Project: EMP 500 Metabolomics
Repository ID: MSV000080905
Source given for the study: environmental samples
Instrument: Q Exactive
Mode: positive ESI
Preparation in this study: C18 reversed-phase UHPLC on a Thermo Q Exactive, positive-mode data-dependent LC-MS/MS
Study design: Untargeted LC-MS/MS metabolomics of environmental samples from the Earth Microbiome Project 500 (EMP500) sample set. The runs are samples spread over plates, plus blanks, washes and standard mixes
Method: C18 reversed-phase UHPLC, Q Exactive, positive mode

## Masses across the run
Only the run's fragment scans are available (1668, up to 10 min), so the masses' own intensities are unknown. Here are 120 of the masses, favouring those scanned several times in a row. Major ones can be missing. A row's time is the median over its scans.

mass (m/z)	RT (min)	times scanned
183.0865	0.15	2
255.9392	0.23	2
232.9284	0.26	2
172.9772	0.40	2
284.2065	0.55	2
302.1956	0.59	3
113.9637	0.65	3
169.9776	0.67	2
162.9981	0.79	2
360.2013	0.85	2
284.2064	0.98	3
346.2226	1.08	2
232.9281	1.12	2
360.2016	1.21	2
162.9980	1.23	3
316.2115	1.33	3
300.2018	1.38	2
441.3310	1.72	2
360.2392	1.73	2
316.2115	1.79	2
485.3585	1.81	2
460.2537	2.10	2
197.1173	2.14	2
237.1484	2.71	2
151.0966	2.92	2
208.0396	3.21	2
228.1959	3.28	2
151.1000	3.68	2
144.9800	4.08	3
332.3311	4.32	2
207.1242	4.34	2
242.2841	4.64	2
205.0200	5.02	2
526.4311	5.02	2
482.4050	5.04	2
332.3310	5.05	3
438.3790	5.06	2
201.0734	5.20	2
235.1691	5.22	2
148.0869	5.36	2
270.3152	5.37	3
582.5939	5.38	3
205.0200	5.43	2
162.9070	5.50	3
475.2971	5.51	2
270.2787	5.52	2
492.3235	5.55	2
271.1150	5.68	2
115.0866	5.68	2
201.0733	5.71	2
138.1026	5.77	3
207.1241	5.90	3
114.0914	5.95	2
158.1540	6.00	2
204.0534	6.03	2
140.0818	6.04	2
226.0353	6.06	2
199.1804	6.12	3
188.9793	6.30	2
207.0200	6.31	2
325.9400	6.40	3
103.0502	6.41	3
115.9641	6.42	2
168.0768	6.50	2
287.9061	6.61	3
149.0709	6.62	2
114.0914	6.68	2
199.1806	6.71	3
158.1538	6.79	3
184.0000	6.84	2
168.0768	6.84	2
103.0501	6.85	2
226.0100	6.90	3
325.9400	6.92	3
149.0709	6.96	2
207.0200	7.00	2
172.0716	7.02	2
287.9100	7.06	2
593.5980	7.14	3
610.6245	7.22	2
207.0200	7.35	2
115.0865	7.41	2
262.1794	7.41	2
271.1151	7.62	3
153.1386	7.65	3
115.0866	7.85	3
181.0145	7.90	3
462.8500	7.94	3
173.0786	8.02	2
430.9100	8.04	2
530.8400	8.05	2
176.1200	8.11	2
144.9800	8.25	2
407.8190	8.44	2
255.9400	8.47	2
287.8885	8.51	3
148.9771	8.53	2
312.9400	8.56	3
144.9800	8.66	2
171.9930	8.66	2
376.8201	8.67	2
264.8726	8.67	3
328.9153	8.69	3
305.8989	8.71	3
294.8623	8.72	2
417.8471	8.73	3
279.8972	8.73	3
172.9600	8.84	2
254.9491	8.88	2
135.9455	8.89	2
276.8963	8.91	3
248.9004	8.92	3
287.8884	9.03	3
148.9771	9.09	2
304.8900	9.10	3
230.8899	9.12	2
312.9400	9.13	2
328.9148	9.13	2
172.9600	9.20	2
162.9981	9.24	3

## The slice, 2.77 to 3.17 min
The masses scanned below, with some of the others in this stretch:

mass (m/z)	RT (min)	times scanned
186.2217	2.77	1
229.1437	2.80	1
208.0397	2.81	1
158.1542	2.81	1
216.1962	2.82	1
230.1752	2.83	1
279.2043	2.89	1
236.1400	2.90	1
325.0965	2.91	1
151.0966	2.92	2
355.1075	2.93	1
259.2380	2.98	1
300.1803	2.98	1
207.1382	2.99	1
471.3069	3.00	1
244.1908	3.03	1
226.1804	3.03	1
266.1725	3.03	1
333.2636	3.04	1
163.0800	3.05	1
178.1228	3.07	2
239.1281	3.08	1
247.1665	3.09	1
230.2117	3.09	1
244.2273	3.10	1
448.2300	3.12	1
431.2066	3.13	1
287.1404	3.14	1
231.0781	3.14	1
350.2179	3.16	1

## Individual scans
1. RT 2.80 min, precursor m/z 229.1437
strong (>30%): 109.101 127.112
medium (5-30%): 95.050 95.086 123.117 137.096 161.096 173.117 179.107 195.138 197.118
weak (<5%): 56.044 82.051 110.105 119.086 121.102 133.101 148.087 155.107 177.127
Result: Ion C12H21O4+, likely [M+H]+ of C12H20O4; structure open. (p = 0.97). Class: Keto acids and derivatives.
Fragment ions: 95.050 C6H7O+; 95.086 C7H11+; 109.101 C8H13+; 119.086 C9H11+; 123.117 C9H15+; 127.112 C8H15O+; 137.096 C9H13O+ loss of C3H8O3; 161.096 C11H13O+; 173.117 C9H17O3+ loss of C3H4O; 179.107 C11H15O2+; 197.118 C11H17O3+ loss of CH4O

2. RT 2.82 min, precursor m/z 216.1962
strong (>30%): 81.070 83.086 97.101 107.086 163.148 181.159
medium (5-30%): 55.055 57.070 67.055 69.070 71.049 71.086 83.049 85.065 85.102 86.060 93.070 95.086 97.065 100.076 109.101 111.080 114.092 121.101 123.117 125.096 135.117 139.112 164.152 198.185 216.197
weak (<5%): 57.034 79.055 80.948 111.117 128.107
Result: The ion is C12H26NO2+. (p = 1.00). Class: Fatty Acyls.
Fragment ions: 55.055 C4H7+; 57.034 C3H5O+; 57.070 C4H9+; 67.055 C5H7+; 69.070 C5H9+; 71.049 C4H7O+; 71.086 C5H11+; 79.055 C6H7+; 81.070 C6H9+; 83.049 C5H7O+; 83.086 C6H11+; 85.065 C5H9O+; 85.102 C6H13+; 86.060 C4H8NO+; 93.070 C7H9+; 95.086 C7H11+; 97.065 C6H9O+; 97.101 C7H13+; 100.076 C5H10NO+; 107.086 C8H11+; 109.101 C8H13+; 111.080 C7H11O+; 111.117 C8H15+; 114.092 C6H12NO+; 121.101 C9H13+; 123.117 C9H15+; 128.107 C7H14NO+ loss of C5H12O; 135.117 C10H15+; 139.112 C9H15O+; 163.148 C12H19+ loss of 2 H2O + NH3; 181.159 C12H21O+ loss of H2O + NH3; 198.185 C12H24NO+ loss of H2O; 216.197 C12H26NO2+ precursor

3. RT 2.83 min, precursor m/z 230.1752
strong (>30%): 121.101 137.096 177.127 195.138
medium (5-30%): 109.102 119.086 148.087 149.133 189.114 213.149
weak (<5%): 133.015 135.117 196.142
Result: Ion C12H24NO3+, likely [M+NH4]+ of C12H20O3; structure open. (p = 0.95). Class: Lactones.
Fragment ions: 109.102 C8H13+; 119.086 C9H11+; 121.101 C9H13+; 137.096 C9H13O+; 149.133 C11H17+; 177.127 C12H17O+ loss of 2 H2O + NH3; 195.138 C12H19O2+ loss of H2O + NH3; 213.149 C12H21O3+ loss of NH3

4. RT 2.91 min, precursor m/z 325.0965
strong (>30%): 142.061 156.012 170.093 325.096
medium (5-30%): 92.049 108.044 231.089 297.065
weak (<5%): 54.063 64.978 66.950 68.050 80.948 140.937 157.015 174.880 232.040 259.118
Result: Ion C13H17N4O4S+, likely [M+H]+ of C13H16N4O4S; structure open. (p = 1.00). Class: Benzene and substituted derivatives.
Possible structures for C13H16N4O4S [M+H]+ (probability): CCOc1nc(NS(=O)(=O)c2ccc(N)cc2)cc(OC)n1 (in silico) (9%); CCOc1cc(NS(=O)(=O)c2ccc(N)cc2)nc(OC)n1 (in silico) (5%); CCOc1cc(OC)nc(NS(=O)(=O)c2ccc(N)cc2)n1 (in silico) (3%); none of these (83%)
Fragment ions: 92.049 C6H6N+; 108.044 C6H6NO+; 142.061 C5H8N3O2+; 156.012 C6H6NO2S+; 170.093 C7H12N3O2+; 232.040 C7H10N3O4S+ loss of C6H7N; 259.118 C13H15N4O2+ loss of H2O2S; 297.065 C11H13N4O4S+ loss of C2H4; 325.096 C13H17N4O4S+ precursor

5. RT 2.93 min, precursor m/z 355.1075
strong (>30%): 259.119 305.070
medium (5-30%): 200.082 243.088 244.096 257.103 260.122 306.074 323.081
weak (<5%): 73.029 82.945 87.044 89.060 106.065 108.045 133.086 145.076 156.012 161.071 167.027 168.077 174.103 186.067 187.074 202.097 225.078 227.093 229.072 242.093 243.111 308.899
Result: Ion C14H19N4O5S+, likely [M+H]+ of C14H18N4O5S; structure open. (p = 0.97).
Fragment ions: 168.077 C7H10N3O2+; 186.067 C10H8N3O+; 200.082 C11H10N3O+; 229.072 C11H9N4O2+; 243.088 C12H11N4O2+; 244.096 C12H12N4O2+•; 257.103 C13H13N4O2+; 259.119 C13H15N4O2+ loss of CH4O3S; 305.070 C13H13N4O3S+; 323.081 C13H15N4O4S+ loss of CH4O

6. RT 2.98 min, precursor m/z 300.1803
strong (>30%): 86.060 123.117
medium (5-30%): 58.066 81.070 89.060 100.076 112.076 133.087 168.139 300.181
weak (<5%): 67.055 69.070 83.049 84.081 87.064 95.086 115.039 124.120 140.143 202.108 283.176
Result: The ion is C15H26NO5+. (p = 1.00).
Fragment ions: 58.066 C3H8N+; 81.070 C6H9+; 86.060 C4H8NO+; 89.060 C4H9O2+; 100.076 C5H10NO+; 112.076 C6H10NO+; 123.117 C9H15+; 133.087 C6H13O3+; 168.139 C10H18NO+; 300.181 C15H26NO5+ precursor

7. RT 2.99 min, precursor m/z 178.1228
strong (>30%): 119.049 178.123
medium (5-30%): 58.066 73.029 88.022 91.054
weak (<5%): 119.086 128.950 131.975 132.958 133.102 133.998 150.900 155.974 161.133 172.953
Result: The ion is C11H16NO+. (p = 1.00).
Possible structures for C11H16NO [M]+ (probability): trimethyl(phenacyl)azanium, C[N+](C)(C)CC(=O)c1ccccc1 (40%); (2-formylphenyl)methyl-trimethylazanium, C[N+](C)(C)Cc1ccccc1C=O (14%); (3-formylphenyl)methyl-trimethylazanium, C[N+](C)(C)Cc1cccc(C=O)c1 (10%); (4-formylphenyl)methyl-trimethylazanium, C[N+](C)(C)Cc1ccc(C=O)cc1 (3%); none of these (33%)
Fragment ions: 58.066 C3H8N+; 91.054 C7H7+ loss of C4H9NO; 119.049 C8H7O+ loss of C3H9N; 119.086 C9H11+ loss of C2H5NO; 178.123 C11H16NO+ precursor

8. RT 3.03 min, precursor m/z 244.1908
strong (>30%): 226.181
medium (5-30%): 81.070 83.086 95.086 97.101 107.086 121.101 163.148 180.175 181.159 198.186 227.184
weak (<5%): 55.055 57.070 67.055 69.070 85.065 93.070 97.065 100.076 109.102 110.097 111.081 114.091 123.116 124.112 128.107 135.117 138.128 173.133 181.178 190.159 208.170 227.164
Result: Ion C13H26NO3+, likely [M+H]+ of C13H25NO3; structure open. (p = 0.99). Class: Fatty Acyls.
Possible structures for C13H25NO3 [M+H]+ (probability): 13-amino-13-oxotridecanoic acid, NC(=O)CCCCCCCCCCCC(=O)O (in silico) (21%); none of these (79%)
Fragment ions: 81.070 C6H9+; 83.086 C6H11+; 95.086 C7H11+; 97.101 C7H13+; 107.086 C8H11+; 121.101 C9H13+; 163.148 C12H19+; 180.175 C12H22N+ loss of CH2O2 + H2O; 181.159 C12H21O+ loss of CH5NO2; 198.186 C12H24NO+ loss of CH2O2; 208.170 C13H22NO+ loss of 2 H2O; 226.181 C13H24NO2+ loss of H2O

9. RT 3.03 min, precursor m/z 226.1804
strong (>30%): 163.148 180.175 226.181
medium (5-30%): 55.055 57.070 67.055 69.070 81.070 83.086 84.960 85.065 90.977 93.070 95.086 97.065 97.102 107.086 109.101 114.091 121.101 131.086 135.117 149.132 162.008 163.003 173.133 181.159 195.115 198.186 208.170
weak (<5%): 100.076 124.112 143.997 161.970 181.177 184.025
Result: Appears at about the same time as scan 8, and the two masses fit one molecule, C13H25NO3, as [M+H]+ there and [M+H-H2O]+ here. So this ion is probably C13H24NO2+.
Fragment ions: 55.055 C4H7+; 57.070 C4H9+; 67.055 C5H7+; 69.070 C5H9+; 81.070 C6H9+; 83.086 C6H11+; 85.065 C5H9O+; 93.070 C7H9+; 95.086 C7H11+; 97.065 C6H9O+; 97.102 C7H13+; 100.076 C5H10NO+; 107.086 C8H11+; 109.101 C8H13+; 114.091 C6H12NO+; 121.101 C9H13+; 124.112 C8H14N+; 135.117 C10H15+ loss of C3H9NO2; 163.148 C12H19+ loss of CH5NO2; 180.175 C12H22N+ loss of CH2O2; 181.159 C12H21O+ loss of CH3NO; 226.181 C13H24NO2+ precursor

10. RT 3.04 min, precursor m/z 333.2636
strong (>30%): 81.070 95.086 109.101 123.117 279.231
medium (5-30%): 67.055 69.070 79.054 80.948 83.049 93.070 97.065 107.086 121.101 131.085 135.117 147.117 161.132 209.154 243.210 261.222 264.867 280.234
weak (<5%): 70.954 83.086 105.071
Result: Ion C18H37O5+, likely [M+H]+ of C18H36O5; structure open. (p = 0.95). Class: Fatty Acyls.
Possible structures for C18H36O5 [M+H]+ (probability): CCCCCC(O)C(O)CC(O)CCCCCCCCC(=O)O (in silico) (5%); 9,10,13-trihydroxystearic acid, CCCCCC(O)CCC(O)C(O)CCCCCCCC(=O)O (4%); 9,12,13-trihydroxyoctadecanoic acid, CCCCCC(O)C(O)CCC(O)CCCCCCCC(=O)O (in silico) (3%); none of these (88%)
Fragment ions: 67.055 C5H7+; 69.070 C5H9+; 79.054 C6H7+; 81.070 C6H9+; 83.049 C5H7O+; 83.086 C6H11+; 93.070 C7H9+; 95.086 C7H11+; 97.065 C6H9O+; 105.071 C8H9+; 107.086 C8H11+; 109.101 C8H13+; 121.101 C9H13+; 123.117 C9H15+; 131.085 C10H11+; 135.117 C10H15+; 147.117 C11H15+; 161.132 C12H17+; 243.210 C18H27+; 261.222 C18H29O+; 279.231 C18H31O2+ loss of 3 H2O

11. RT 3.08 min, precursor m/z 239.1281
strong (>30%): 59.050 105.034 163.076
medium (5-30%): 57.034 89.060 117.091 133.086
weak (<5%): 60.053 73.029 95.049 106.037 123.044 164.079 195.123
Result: Ion C13H19O4+, likely [M+H]+ of C13H18O4; structure open. (p = 0.98).
Possible structures for C13H18O4 [M+H]+ (probability): 2-[2-(2-methoxyethoxy)ethoxy]-1-phenylethanone, COCCOCCOCC(=O)c1ccccc1 (14%); 1-(2-hydroxypropoxy)propan-2-yl benzoate, CC(O)COCC(C)OC(=O)c1ccccc1 (9%); none of these (77%)
Fragment ions: 57.034 C3H5O+; 59.050 C3H7O+; 89.060 C4H9O2+; 105.034 C7H5O+; 117.091 C6H13O2+; 133.086 C6H13O3+; 163.076 C10H11O2+ loss of C3H8O2

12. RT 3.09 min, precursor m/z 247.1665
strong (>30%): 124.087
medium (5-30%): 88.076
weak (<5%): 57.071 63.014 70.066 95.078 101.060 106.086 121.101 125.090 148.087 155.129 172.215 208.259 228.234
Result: The ion is C12H19N6+. (p = 0.97).
Fragment ions: 124.087 C6H10N3+

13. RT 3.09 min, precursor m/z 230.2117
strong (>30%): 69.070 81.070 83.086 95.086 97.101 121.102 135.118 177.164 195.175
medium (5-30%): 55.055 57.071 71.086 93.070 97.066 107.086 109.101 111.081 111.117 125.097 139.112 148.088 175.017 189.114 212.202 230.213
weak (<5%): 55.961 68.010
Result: The ion is C13H28NO2+. (p = 0.99). Class: Fatty Acyls.
Fragment ions: 55.055 C4H7+; 57.071 C4H9+; 69.070 C5H9+; 71.086 C5H11+; 81.070 C6H9+; 83.086 C6H11+; 93.070 C7H9+; 95.086 C7H11+; 97.066 C6H9O+; 97.101 C7H13+; 107.086 C8H11+; 109.101 C8H13+; 111.081 C7H11O+; 111.117 C8H15+; 121.102 C9H13+; 125.097 C8H13O+; 135.118 C10H15+; 177.164 C13H21+ loss of 2 H2O + NH3; 195.175 C13H23O+ loss of H2O + NH3; 230.213 C13H28NO2+ precursor

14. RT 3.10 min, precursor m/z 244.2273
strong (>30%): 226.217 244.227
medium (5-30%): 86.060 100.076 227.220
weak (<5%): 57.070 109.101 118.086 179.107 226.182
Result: Ion C14H30NO2+, likely [M+H]+ of C14H29NO2; structure open. (p = 0.95).
Fragment ions: 86.060 C4H8NO+; 100.076 C5H10NO+; 226.217 C14H28NO+ loss of H2O; 244.227 C14H30NO2+ precursor

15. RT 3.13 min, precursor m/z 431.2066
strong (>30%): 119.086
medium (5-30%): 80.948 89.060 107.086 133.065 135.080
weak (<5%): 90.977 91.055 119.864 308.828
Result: The ion is C24H31O7+. (p = 0.98).
Fragment ions: 91.055 C7H7+; 107.086 C8H11+; 119.086 C9H11+; 133.065 C9H9O+; 135.080 C9H11O+

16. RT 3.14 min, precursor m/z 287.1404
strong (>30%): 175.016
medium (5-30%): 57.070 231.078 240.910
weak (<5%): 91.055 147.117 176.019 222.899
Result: Ion C14H24O4P+, likely [M+H]+ of C14H23O4P; structure open. (p = 0.99).
Fragment ions: 57.070 C4H9+; 175.016 C6H8O4P+; 231.078 C10H16O4P+ loss of C4H8

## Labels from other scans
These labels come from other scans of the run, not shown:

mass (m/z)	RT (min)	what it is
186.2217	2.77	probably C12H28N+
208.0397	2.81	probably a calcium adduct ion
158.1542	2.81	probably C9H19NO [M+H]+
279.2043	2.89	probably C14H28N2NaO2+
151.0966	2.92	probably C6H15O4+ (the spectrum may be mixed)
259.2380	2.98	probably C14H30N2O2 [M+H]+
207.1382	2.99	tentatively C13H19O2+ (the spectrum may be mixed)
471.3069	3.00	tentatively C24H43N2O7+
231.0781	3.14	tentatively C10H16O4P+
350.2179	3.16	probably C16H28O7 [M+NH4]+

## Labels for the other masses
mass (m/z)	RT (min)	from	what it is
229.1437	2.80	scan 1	probably C12H20O4 [M+H]+
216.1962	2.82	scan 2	C12H26NO2+
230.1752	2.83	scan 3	probably C12H20O3 [M+NH4]+
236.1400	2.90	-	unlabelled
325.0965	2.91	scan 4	probably C13H16N4O4S [M+H]+
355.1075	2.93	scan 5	probably C14H18N4O5S [M+H]+
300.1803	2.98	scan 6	C15H26NO5+
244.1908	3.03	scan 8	probably C13H25NO3 [M+H]+
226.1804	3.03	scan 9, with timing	probably [M+H-H2O]+ of the molecule that gives 244.1908 (C13H25NO3)
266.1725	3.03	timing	probably [M+Na]+ of the molecule that gives 244.1908 (C13H25NO3)
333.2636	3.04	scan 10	probably C18H36O5 [M+H]+
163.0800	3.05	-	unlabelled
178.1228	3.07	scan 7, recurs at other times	C11H16NO+ (perhaps background, or a peak's tail)
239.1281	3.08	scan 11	probably C13H18O4 [M+H]+
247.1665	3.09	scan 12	C12H19N6+
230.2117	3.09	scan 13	C13H28NO2+
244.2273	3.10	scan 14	probably C14H29NO2 [M+H]+
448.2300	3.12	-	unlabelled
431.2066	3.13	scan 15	C24H31O7+
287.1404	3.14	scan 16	probably C14H23O4P [M+H]+

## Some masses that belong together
- At 3.03 min, 3 masses probably come from one molecule, C13H25NO3: 244.1908 [M+H]+, 266.1725 [M+Na]+ and 226.1804 [M+H-H2O]+.